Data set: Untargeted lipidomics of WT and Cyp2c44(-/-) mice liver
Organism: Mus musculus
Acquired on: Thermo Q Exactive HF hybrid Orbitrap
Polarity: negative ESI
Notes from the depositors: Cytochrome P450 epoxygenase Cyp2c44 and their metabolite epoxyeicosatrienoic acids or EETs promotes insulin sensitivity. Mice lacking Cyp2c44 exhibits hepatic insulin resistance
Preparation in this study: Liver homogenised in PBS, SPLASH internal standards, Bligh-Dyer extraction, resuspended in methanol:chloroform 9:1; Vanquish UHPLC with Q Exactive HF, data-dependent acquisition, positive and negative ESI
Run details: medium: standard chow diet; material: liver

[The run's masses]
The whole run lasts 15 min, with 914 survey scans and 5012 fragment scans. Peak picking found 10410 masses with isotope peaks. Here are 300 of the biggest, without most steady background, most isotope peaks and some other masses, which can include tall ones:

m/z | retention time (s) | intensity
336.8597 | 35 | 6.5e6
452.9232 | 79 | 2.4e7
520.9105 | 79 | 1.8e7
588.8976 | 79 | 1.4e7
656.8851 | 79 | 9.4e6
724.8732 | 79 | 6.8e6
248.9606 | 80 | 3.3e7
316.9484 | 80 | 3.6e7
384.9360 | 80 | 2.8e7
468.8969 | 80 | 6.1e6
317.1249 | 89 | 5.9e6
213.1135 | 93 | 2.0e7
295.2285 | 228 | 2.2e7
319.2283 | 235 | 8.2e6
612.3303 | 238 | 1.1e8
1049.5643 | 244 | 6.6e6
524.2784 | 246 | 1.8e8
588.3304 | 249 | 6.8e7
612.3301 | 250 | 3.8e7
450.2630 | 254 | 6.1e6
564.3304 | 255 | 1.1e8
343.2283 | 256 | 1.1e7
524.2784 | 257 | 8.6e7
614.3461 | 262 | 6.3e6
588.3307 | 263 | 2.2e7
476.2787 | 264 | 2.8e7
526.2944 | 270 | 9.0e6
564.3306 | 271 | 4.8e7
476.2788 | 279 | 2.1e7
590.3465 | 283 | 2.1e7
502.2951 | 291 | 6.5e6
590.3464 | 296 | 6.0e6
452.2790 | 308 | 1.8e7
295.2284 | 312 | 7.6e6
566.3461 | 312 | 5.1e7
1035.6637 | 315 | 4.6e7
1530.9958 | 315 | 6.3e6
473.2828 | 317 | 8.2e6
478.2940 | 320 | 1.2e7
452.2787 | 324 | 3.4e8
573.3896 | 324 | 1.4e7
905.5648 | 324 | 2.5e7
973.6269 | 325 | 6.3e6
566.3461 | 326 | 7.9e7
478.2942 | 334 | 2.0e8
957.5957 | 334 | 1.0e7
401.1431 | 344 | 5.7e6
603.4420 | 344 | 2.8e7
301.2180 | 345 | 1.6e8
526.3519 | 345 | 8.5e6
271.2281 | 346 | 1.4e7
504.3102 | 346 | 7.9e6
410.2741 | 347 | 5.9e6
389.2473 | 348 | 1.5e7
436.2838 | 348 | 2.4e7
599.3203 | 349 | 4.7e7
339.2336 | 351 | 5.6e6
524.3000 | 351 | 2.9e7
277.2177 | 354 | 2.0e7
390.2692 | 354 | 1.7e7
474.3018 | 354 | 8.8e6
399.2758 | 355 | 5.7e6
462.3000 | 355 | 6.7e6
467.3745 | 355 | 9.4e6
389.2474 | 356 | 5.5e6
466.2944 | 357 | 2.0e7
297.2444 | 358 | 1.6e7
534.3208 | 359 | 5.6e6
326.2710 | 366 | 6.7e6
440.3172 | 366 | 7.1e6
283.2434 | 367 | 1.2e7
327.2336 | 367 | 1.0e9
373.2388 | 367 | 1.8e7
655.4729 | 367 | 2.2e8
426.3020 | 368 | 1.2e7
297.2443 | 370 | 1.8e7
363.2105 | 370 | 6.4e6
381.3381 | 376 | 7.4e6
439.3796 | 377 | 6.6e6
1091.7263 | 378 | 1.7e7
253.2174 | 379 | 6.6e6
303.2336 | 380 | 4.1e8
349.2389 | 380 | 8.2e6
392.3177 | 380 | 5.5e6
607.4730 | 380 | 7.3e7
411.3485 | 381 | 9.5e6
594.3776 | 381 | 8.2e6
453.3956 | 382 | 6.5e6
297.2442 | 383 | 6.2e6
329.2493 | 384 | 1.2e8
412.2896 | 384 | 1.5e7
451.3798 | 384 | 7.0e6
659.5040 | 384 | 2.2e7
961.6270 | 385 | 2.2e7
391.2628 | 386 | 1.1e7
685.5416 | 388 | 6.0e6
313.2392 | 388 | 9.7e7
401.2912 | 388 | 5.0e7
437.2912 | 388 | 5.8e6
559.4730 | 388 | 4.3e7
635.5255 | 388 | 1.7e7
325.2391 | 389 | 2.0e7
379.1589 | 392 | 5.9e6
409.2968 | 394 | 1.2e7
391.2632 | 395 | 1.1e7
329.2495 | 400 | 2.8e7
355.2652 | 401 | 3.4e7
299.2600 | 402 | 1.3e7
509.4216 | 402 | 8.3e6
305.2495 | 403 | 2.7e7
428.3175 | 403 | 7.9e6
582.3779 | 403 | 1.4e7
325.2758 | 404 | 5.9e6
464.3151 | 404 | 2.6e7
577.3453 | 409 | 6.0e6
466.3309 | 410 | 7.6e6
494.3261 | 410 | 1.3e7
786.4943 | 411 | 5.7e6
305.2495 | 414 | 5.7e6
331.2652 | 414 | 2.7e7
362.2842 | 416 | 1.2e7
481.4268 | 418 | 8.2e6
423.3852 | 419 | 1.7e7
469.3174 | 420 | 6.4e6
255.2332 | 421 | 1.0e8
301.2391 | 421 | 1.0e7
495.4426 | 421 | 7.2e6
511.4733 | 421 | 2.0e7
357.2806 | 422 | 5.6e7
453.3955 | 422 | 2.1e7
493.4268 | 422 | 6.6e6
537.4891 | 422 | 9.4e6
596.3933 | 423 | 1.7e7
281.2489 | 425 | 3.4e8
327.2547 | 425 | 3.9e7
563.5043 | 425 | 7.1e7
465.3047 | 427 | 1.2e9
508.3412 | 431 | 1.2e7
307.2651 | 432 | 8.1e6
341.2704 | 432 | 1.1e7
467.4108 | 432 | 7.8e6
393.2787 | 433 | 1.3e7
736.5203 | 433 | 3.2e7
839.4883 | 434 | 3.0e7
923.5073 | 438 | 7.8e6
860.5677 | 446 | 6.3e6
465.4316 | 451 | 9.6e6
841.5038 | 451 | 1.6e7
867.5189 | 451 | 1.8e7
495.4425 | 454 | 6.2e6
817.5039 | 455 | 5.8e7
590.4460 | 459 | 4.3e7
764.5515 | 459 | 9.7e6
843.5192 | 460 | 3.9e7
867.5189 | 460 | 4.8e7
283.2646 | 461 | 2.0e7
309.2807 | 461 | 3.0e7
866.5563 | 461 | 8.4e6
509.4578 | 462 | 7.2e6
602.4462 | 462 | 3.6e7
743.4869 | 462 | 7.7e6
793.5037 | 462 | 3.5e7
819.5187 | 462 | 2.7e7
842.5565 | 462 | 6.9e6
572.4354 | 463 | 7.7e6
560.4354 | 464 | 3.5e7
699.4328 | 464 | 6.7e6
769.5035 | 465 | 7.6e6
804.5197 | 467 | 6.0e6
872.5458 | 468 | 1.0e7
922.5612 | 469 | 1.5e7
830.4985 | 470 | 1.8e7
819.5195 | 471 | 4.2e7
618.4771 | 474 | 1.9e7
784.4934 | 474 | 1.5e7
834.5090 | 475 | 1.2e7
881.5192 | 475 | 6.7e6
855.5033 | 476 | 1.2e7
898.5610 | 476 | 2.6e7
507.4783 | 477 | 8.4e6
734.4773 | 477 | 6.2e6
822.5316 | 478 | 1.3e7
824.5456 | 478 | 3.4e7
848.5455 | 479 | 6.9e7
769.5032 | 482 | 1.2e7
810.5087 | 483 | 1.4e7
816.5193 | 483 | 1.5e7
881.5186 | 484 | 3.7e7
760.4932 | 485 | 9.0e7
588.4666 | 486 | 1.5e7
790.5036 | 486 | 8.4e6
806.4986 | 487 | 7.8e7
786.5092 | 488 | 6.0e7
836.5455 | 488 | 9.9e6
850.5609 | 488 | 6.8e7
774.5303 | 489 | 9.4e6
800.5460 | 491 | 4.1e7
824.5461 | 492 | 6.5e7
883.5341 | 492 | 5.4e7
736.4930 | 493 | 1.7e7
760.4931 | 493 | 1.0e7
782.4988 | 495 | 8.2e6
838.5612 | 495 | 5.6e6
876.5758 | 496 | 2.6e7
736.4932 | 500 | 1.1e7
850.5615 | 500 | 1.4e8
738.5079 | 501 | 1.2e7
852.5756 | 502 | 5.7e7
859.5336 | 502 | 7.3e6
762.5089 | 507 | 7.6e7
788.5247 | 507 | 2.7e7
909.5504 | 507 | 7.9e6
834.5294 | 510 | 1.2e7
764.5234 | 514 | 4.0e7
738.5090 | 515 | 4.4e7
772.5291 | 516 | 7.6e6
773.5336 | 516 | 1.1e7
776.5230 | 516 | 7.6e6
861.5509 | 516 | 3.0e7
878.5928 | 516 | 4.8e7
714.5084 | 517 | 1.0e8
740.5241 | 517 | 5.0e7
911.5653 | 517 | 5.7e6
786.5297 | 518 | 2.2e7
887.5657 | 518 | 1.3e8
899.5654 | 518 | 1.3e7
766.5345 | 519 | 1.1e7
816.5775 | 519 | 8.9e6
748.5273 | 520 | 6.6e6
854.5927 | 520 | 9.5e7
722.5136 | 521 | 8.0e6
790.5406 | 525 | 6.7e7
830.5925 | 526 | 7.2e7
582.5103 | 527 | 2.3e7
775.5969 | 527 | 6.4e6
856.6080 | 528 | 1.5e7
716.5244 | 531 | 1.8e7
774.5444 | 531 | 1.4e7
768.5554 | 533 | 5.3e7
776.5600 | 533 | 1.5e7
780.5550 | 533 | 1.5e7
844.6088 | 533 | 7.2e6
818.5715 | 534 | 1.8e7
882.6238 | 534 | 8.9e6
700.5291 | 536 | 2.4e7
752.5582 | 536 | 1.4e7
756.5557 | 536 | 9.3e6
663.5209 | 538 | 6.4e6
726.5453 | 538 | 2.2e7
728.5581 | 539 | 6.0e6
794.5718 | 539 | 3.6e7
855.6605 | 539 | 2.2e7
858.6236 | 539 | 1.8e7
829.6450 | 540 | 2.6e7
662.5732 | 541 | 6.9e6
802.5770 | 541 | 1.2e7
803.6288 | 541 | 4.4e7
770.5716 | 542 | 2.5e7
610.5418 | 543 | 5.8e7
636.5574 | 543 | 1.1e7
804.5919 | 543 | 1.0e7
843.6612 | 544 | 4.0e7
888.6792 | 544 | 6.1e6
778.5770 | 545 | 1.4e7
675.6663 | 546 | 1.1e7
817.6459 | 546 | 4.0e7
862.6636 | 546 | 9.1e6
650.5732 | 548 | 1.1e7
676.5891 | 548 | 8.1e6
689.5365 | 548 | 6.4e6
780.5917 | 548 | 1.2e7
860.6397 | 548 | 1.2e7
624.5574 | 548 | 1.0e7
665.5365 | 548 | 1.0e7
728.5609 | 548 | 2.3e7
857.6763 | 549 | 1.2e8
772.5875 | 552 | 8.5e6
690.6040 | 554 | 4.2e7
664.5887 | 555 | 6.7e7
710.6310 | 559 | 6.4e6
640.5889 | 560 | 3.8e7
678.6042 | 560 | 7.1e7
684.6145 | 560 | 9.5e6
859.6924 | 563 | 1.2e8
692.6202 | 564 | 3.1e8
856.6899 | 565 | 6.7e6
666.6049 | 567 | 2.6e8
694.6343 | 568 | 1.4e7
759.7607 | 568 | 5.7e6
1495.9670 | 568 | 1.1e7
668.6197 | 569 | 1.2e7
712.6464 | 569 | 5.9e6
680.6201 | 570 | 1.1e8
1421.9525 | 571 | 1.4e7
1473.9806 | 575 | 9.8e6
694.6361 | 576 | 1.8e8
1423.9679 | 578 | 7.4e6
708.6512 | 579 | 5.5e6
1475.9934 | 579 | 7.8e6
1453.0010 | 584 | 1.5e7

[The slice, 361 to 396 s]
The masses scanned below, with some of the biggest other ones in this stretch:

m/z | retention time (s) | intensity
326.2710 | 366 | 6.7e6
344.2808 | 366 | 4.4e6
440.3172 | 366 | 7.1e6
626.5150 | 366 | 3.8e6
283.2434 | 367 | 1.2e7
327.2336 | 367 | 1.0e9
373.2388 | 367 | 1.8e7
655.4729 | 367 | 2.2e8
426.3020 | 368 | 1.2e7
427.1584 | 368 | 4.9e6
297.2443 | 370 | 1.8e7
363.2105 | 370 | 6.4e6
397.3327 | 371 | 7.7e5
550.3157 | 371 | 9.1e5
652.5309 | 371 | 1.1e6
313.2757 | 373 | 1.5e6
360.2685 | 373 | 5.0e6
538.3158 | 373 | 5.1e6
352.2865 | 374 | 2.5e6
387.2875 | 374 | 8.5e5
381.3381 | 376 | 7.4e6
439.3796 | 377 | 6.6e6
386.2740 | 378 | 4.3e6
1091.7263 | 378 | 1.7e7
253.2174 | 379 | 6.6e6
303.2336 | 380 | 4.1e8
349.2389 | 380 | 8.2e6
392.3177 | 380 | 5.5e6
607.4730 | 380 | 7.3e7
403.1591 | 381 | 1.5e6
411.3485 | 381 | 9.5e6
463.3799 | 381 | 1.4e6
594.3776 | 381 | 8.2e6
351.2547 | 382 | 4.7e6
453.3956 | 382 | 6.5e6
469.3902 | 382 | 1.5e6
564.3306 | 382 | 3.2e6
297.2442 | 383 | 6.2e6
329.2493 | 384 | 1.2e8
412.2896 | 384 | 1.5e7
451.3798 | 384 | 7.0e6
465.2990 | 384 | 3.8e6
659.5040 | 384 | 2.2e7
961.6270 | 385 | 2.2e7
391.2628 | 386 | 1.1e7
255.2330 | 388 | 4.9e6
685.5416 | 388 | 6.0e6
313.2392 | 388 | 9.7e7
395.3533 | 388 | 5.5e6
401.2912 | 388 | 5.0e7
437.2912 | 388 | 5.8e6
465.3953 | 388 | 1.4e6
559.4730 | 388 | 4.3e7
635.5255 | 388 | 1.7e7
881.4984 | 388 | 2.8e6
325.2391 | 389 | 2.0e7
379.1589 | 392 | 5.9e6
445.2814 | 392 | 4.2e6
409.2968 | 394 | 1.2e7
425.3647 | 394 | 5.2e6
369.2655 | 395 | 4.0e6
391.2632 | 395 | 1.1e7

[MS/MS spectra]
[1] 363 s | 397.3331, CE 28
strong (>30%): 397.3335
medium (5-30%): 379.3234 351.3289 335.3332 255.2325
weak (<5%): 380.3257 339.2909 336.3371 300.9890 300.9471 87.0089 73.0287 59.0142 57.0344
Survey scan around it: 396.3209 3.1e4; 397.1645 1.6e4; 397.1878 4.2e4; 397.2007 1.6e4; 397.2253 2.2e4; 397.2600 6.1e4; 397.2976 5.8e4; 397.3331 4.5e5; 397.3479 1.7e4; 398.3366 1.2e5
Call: The ion is C24H45O4-.
Annotated peaks: 397.3335 C24H45O4- (precursor); 379.3234 C24H43O3- (loss of H2O); 351.3289 C23H43O2- (loss of CH2O2); 339.2909 C21H39O3- (loss of C3H6O); 335.3332 C23H43O- (loss of CH2O3); 255.2325 C16H31O2-; 87.0089 C3H3O3-; 73.0287 C3H5O2-; 59.0142 C2H3O2-; 57.0344 C3H5O-

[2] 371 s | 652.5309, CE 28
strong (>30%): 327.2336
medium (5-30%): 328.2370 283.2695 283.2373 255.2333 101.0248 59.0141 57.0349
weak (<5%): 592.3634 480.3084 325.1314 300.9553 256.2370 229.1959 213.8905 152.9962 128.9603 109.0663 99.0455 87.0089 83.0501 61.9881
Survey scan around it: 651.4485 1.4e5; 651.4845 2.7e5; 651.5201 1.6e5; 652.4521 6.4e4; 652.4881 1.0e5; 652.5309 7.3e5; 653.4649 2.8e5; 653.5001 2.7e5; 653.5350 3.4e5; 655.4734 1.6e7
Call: Low-mass fragments fit 101.0248 C4H5O3-, 59.0141 C2H3O2-, 57.0349 C3H5O-. No confident formula. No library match.

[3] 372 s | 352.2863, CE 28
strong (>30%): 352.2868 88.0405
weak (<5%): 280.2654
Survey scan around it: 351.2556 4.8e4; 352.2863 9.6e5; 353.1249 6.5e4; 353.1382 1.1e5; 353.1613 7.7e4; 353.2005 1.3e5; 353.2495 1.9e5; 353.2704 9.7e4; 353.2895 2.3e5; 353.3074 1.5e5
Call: C21H38NO3-; most likely C21H39NO3 as [M-H]-. No structure assigned.
Annotated peaks: 352.2868 C21H38NO3- (precursor); 88.0405 C3H6NO2-

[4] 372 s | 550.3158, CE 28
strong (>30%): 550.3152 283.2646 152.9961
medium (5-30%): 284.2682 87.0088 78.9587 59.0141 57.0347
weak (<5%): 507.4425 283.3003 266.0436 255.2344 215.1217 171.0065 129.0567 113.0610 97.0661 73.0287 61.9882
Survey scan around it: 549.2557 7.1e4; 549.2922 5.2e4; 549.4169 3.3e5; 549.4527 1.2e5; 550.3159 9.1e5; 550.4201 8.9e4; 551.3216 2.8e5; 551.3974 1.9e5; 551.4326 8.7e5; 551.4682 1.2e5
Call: Ion formula probably C26H49NO9P-. Class: Glycerophospholipids.
Candidates for C26H50NO9P [M-H]-, with the chance of each: CCCCCCCCCCCCCCCCCC(=O)OCC(O)COP(=O)(O)OC1CNC(C(=O)O)C1 (13%); CCCCCCCCCCCCCCCCCC(=O)OCC(COP(=O)(O)OCCNC=O)OC(C)=O (in silico) (3%); other (84%)
Annotated peaks: 550.3152 C26H49NO9P- (precursor); 283.2646 C18H35O2-; 152.9961 C3H6O5P-; 87.0088 C3H3O3-; 78.9587 O3P-; 59.0141 C2H3O2-; 57.0347 C3H5O-

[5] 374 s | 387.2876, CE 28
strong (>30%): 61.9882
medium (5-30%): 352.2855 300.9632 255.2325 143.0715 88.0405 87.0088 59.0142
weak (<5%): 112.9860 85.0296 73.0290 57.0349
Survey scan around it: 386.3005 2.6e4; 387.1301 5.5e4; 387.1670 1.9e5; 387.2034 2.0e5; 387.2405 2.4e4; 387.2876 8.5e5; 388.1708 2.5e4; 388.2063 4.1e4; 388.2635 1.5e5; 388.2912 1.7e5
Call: Candidate ion formulas, none certain: C20H39N2O5- 0.81. Under C20H39N2O5-: fragments: 255.2325 C16H31O2-, 143.0715 C7H11O3-, 88.0405 C3H6NO2-, 87.0088 C3H3O3-, 59.0142 C2H3O2-. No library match.

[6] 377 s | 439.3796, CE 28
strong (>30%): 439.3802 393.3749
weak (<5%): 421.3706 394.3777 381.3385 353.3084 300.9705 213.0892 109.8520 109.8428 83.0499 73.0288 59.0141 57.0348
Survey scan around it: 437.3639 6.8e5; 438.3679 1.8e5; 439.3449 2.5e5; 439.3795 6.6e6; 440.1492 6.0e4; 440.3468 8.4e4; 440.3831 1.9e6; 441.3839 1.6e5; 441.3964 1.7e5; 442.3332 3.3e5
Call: The ion is C27H51O4-.
Annotated peaks: 439.3802 C27H51O4- (precursor); 421.3706 C27H49O3- (loss of H2O); 393.3749 C26H49O2- (loss of CH2O2); 57.0348 C3H5O-

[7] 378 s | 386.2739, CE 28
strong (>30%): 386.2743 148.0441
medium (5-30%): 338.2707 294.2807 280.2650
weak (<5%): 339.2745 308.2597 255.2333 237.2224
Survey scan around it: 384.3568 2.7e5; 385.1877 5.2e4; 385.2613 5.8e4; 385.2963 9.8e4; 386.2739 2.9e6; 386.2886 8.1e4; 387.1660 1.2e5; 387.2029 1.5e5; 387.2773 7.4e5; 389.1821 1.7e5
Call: Met-C16:0, CCCCCCCCCCCCCCCC(=O)NC(CCSC)C(=O)O or a close isomer (C21H41NO3S, [M-H]-). Class: Carboxylic acids and derivatives.
Annotated peaks: 386.2743 C21H40NO3S- (precursor); 338.2707 C20H36NO3- (loss of CH4S); 294.2807 C19H36NO- (loss of C2H4O2S); 280.2650 C18H34NO-; 148.0441 C5H10NO2S-

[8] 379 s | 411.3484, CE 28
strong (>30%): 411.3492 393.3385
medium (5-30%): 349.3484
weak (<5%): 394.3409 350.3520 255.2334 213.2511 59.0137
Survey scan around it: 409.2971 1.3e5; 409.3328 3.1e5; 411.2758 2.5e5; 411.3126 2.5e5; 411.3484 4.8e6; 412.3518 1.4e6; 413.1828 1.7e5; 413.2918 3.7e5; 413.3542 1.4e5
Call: The ion is C25H47O4-.
Annotated peaks: 411.3492 C25H47O4- (precursor); 393.3385 C25H45O3- (loss of H2O); 349.3484 C24H45O- (loss of CH2O3); 255.2334 C16H31O2-

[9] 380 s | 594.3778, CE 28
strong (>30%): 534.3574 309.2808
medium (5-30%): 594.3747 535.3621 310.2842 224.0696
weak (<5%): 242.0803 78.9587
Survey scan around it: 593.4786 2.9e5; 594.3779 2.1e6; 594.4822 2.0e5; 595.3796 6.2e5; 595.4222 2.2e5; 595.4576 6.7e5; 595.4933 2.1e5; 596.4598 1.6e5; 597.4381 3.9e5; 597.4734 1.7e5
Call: [M+HCOO]- of LPC 20:1, C28H56NO7P (rule-based lipid annotation).
Annotated peaks: 594.3747 C29H57NO9P- (precursor); 534.3574 C27H53NO7P- (loss of C2H4O2); 309.2808 C20H37O2-; 224.0696 C7H15NO5P-

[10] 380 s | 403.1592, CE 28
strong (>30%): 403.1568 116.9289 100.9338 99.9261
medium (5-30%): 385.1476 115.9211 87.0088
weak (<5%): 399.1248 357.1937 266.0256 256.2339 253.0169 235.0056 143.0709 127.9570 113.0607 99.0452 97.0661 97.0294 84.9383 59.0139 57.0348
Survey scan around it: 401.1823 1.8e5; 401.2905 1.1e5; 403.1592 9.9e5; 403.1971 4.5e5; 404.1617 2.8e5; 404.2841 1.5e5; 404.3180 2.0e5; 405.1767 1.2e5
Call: Losses from the precursor: H2O to 385.1476. Low-mass fragments fit 87.0088 C3H3O3-, 57.0348 C3H5O-. No confident formula. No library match.

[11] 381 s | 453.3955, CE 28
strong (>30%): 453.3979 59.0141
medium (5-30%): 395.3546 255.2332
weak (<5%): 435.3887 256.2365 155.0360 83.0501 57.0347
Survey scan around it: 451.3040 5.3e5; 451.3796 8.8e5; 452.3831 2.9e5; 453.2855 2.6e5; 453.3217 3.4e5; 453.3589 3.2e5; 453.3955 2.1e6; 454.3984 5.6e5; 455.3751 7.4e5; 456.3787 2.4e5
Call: The ion is C28H53O4-.
Annotated peaks: 453.3979 C28H53O4- (precursor); 395.3546 C25H47O3- (loss of C3H6O); 255.2332 C16H31O2-; 59.0141 C2H3O2-

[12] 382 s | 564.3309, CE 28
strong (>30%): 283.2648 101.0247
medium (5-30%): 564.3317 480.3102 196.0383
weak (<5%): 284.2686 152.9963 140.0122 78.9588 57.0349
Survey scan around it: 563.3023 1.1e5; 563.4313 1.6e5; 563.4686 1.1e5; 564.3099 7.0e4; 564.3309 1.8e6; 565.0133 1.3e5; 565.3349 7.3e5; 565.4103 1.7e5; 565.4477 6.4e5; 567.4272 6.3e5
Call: The ion is C27H51NO9P-. Class: Glycerophospholipids.
Annotated peaks: 564.3317 C27H51NO9P- (precursor); 480.3102 C23H47NO7P- (loss of C4H4O2); 283.2648 C18H35O2-; 196.0383 C5H11NO5P-; 101.0247 C4H5O3-

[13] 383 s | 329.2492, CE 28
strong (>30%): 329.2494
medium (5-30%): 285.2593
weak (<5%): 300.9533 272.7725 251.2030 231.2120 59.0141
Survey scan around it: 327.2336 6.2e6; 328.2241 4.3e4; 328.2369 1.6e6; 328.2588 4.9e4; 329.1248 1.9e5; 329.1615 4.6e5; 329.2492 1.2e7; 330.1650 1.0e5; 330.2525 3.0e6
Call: The ion is C22H33O2-.
Annotated peaks: 329.2494 C22H33O2- (precursor); 285.2593 C21H33- (loss of CO2); 251.2030 C16H27O2- (loss of C6H6); 231.2120 C17H27- (loss of C5H6O2); 59.0141 C2H3O2-

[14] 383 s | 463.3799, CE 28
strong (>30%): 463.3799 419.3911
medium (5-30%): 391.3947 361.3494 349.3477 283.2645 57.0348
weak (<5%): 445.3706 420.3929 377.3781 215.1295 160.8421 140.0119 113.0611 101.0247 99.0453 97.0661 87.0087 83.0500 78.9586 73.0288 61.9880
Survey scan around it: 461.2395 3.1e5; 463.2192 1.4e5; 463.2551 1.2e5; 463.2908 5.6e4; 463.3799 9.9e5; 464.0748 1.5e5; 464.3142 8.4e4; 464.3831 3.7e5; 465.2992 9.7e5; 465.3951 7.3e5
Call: C29H51O4-; most likely C29H52O4 as [M-H]-. No structure assigned.
Candidates for C29H52O4 [M-H]-, with the chance of each: 3-prop-2-enoxycarbonylpentacos-4-enoic acid, C=CCOC(=O)C(C=CCCCCCCCCCCCCCCCCCCCC)CC(=O)O (18%); 2-(2-oxo-2-prop-2-enoxyethyl)tetracos-3-enoic acid, C=CCOC(=O)CC(C=CCCCCCCCCCCCCCCCCCCCC)C(=O)O (13%); other (69%)
Annotated peaks: 463.3799 C29H51O4- (precursor); 445.3706 C29H49O3- (loss of H2O); 419.3911 C28H51O2- (loss of CO2); 391.3947 C27H51O- (loss of C2O3); 377.3781 C26H49O- (loss of C3H2O3); 361.3494 C25H45O-; 349.3477 C24H45O-; 283.2645 C18H35O2-; 215.1295 C11H19O4-; 113.0611 C6H9O2-; 101.0247 C4H5O3-; 99.0453 C5H7O2-; 97.0661 C6H9O-; 87.0087 C3H3O3-; 83.0500 C5H7O-; 73.0288 C3H5O2-; 57.0348 C3H5O-

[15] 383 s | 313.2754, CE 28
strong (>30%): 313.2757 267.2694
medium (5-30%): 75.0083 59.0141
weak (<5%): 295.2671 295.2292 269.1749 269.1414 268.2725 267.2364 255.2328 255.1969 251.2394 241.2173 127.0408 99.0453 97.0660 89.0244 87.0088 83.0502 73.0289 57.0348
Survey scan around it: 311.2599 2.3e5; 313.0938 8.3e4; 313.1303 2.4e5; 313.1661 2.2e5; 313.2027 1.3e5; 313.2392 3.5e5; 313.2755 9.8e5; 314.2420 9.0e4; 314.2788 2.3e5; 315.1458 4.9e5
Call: The ion is C19H37O3-.
Annotated peaks: 313.2757 C19H37O3- (precursor); 267.2694 C18H35O- (loss of CH2O2); 255.2328 C16H31O2- (loss of C3H6O); 255.1969 C15H27O3- (loss of C4H10); 251.2394 C17H31O- (loss of C2H6O2); 241.2173 C15H29O2- (loss of C4H8O); 89.0244 C3H5O3-; 87.0088 C3H3O3-; 83.0502 C5H7O-; 75.0083 C2H3O3-; 73.0289 C3H5O2-; 59.0141 C2H3O2-; 57.0348 C3H5O-

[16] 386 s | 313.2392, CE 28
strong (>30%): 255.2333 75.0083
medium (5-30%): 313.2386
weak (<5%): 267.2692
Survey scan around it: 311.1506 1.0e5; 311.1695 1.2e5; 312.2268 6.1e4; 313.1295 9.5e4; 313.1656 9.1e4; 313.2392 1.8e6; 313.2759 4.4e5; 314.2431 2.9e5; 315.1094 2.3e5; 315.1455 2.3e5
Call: The ion is C18H33O4-.
Annotated peaks: 313.2386 C18H33O4- (precursor); 255.2333 C16H31O2- (loss of C2H2O2); 75.0083 C2H3O3-

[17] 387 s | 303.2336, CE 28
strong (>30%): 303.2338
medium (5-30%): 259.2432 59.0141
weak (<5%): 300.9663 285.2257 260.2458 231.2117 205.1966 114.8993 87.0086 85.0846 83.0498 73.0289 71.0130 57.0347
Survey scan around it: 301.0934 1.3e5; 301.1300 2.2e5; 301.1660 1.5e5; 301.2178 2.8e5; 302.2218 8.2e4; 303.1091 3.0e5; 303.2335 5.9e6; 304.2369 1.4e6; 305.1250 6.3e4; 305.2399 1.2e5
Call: C20H31O2-; most likely C20H32O2 as [M-H]-. No structure assigned. Class: Fatty Acyls.
Annotated peaks: 303.2338 C20H31O2- (precursor); 259.2432 C19H31- (loss of CO2); 231.2117 C17H27- (loss of C3H4O2); 205.1966 C15H25- (loss of C5H6O2); 83.0498 C5H7O-; 73.0289 C3H5O2-; 71.0130 C3H3O2-; 59.0141 C2H3O2-; 57.0347 C3H5O-

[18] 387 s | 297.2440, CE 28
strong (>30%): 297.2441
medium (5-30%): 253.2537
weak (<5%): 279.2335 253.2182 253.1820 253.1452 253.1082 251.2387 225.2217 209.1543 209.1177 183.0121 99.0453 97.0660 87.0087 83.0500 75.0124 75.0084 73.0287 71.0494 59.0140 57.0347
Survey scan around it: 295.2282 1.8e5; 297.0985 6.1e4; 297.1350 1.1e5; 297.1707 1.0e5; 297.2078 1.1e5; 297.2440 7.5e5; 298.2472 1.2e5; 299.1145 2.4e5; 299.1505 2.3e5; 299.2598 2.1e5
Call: The ion is C18H33O3-.
Annotated peaks: 297.2441 C18H33O3- (precursor); 279.2335 C18H31O2- (loss of H2O); 253.2537 C17H33O- (loss of CO2); 253.2182 C16H29O2- (loss of C2H4O); 253.1820 C15H25O3- (loss of C3H8); 251.2387 C17H31O- (loss of CH2O2); 209.1543 C13H21O2- (loss of C5H12O); 99.0453 C5H7O2-; 97.0660 C6H9O-; 87.0087 C3H3O3-; 83.0500 C5H7O-; 75.0084 C2H3O3-; 73.0287 C3H5O2-; 71.0494 C4H7O-; 59.0140 C2H3O2-; 57.0347 C3H5O-

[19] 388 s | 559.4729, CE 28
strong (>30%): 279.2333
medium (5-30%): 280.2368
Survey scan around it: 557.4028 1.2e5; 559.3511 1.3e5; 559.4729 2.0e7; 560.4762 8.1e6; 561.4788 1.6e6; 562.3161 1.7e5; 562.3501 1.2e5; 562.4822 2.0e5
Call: The ion is C36H63O4-.
Annotated peaks: 279.2333 C18H31O2-

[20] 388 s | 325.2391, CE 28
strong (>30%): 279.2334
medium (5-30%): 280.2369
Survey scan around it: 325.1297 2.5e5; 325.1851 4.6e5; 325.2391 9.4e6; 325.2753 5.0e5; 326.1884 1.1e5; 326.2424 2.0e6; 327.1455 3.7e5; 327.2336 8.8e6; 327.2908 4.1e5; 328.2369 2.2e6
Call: The ion is C19H33O4-.
Annotated peaks: 279.2334 C18H31O2- (loss of CH2O2)

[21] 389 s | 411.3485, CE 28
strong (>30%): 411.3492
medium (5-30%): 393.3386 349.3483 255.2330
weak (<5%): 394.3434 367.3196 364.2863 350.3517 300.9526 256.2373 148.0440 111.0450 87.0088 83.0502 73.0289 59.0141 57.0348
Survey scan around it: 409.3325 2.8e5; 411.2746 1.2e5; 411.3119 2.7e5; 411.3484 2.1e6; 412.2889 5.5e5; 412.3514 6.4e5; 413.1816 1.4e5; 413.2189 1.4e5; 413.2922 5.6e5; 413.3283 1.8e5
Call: The ion is C25H47O4-.
Annotated peaks: 411.3492 C25H47O4- (precursor); 393.3386 C25H45O3- (loss of H2O); 349.3483 C24H45O- (loss of CH2O3); 255.2330 C16H31O2-; 87.0088 C3H3O3-; 59.0141 C2H3O2-

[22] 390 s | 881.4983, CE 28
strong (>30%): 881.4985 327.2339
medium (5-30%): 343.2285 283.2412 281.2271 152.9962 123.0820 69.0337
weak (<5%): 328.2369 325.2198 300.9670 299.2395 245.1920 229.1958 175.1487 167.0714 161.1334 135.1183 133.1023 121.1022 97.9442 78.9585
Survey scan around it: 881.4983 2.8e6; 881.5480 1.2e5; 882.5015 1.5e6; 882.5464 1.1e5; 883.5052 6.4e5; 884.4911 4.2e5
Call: Ion formula probably C50H74O11P-.
Annotated peaks: 881.4985 C50H74O11P- (precursor); 343.2285 C22H31O3-; 327.2339 C22H31O2-; 299.2395 C21H31O-; 281.2271 C21H29-; 245.1920 C17H25O-; 229.1958 C17H25-; 175.1487 C13H19-; 167.0714 C9H11O3-; 161.1334 C12H17-; 152.9962 C3H6O5P-; 135.1183 C10H15-; 133.1023 C10H13-; 123.0820 C8H11O-; 121.1022 C9H13-; 78.9585 O3P-; 69.0337 C4H5O-

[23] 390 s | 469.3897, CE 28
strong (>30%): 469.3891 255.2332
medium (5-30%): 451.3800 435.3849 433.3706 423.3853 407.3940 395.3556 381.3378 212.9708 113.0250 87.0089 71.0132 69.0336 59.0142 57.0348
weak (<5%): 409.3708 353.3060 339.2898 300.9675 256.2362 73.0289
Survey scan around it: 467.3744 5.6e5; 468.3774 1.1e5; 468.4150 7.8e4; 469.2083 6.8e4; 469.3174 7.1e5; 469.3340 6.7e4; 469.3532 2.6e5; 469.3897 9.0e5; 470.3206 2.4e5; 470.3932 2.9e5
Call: The ion is C28H53O5-.
Annotated peaks: 469.3891 C28H53O5- (precursor); 451.3800 C28H51O4- (loss of H2O); 433.3706 C28H49O3- (loss of 2 H2O); 423.3853 C27H51O3- (loss of CH2O2); 409.3708 C26H49O3- (loss of C2H4O2); 381.3378 C24H45O3- (loss of C4H8O2); 353.3060 C22H41O3-; 339.2898 C21H39O3-; 255.2332 C16H31O2-; 113.0250 C5H5O3-; 87.0089 C3H3O3-; 73.0289 C3H5O2-; 71.0132 C3H3O2-; 59.0142 C2H3O2-; 57.0348 C3H5O-

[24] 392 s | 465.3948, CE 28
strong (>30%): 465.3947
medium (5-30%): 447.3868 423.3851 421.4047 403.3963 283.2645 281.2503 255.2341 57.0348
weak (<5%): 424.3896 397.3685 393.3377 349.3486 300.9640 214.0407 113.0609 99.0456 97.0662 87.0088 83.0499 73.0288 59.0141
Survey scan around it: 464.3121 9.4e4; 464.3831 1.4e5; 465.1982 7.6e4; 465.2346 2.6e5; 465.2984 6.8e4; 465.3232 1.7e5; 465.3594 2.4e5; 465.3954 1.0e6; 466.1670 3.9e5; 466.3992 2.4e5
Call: Ion formula probably C29H53O4-.
Annotated peaks: 465.3947 C29H53O4- (precursor); 447.3868 C29H51O3- (loss of H2O); 423.3851 C27H51O3- (loss of C2H2O); 421.4047 C28H53O2- (loss of CO2); 403.3963 C28H51O- (loss of CH2O3); 397.3685 C25H49O3- (loss of C4H4O); 393.3377 C25H45O3- (loss of C4H8O); 349.3486 C24H45O-; 283.2645 C18H35O2-; 255.2341 C16H31O2-; 113.0609 C6H9O2-; 99.0456 C5H7O2-; 97.0662 C6H9O-; 87.0088 C3H3O3-; 83.0499 C5H7O-; 73.0288 C3H5O2-; 59.0141 C2H3O2-; 57.0348 C3H5O-

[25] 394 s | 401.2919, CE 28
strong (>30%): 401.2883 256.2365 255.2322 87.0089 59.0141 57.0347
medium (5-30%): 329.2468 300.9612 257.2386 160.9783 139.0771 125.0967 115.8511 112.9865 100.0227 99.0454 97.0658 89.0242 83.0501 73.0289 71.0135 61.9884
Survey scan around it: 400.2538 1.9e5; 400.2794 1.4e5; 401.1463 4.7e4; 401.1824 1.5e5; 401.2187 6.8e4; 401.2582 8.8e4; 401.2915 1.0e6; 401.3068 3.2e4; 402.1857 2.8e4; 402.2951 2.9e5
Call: The ion is C22H41O6-.
Annotated peaks: 401.2883 C22H41O6- (precursor); 255.2322 C16H31O2-; 139.0771 C8H11O2-; 125.0967 C8H13O-; 99.0454 C5H7O2-; 97.0658 C6H9O-; 89.0242 C3H5O3-; 87.0089 C3H3O3-; 83.0501 C5H7O-; 73.0289 C3H5O2-; 71.0135 C3H3O2-; 59.0141 C2H3O2-; 57.0347 C3H5O-

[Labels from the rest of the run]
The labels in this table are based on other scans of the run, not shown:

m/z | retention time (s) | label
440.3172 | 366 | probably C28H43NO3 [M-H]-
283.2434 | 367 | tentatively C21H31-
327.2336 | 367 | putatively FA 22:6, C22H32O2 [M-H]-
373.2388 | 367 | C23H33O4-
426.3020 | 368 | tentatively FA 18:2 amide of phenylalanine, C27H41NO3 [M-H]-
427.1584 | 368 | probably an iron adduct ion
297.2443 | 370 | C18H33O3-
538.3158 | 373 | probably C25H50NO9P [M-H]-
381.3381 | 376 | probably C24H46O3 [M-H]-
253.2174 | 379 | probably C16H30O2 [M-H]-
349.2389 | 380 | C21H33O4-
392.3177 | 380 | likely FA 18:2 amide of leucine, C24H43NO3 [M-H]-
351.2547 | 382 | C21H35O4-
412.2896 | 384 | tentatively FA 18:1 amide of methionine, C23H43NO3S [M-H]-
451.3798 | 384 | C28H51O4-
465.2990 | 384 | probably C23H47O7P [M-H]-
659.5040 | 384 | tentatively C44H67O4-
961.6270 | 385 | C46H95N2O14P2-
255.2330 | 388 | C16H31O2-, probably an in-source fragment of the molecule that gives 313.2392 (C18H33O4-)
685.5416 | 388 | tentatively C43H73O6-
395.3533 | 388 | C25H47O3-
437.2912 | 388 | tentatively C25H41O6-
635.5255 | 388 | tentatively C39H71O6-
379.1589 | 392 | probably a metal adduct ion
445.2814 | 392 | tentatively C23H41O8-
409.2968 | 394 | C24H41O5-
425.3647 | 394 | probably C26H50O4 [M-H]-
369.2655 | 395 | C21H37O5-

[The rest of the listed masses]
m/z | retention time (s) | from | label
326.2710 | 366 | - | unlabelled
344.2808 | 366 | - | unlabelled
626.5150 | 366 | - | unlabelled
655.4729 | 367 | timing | probably [2M-H]- of the molecule that gives 327.2336 (putatively FA 22:6)
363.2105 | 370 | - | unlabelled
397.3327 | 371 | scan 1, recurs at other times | C24H45O4- (perhaps background, or a peak's tail)
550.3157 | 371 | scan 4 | tentatively C26H49NO9P-
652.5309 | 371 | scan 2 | unlabelled
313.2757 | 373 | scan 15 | C19H37O3-
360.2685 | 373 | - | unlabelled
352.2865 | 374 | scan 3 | probably C21H39NO3 [M-H]-
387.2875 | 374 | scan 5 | unlabelled
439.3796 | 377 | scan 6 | C27H51O4-
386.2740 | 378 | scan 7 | Met-C16:0 or an isomer, C21H41NO3S [M-H]-
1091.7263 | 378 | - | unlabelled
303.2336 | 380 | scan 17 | probably C20H32O2 [M-H]-
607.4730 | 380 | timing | probably [2M-H]- of the molecule that gives 303.2336 (C20H32O2)
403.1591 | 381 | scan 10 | unlabelled
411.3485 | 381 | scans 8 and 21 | C25H47O4-
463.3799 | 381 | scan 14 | probably C29H52O4 [M-H]-
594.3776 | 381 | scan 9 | LPC 20:1, C28H56NO7P [M+HCOO]-
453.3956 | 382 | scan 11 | C28H53O4-
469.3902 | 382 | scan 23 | C28H53O5-
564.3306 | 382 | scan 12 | C27H51NO9P-
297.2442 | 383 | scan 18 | C18H33O3-
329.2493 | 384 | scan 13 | C22H33O2-
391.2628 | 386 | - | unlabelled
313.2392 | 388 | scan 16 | C18H33O4-
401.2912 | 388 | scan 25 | C22H41O6-
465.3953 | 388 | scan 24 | tentatively C29H53O4-
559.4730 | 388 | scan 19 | C36H63O4-
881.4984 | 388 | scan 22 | tentatively C50H74O11P-
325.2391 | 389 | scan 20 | C19H33O4-
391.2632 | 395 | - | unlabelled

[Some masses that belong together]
- At 367 s, 2 masses probably come from one molecule, putatively FA 22:6 (C22H32O2): 327.2336 [M-H]- and 655.4729 [2M-H]-.
- At 380 s, 2 masses probably come from one molecule, C20H32O2: 303.2336 [M-H]- and 607.4730 [2M-H]-.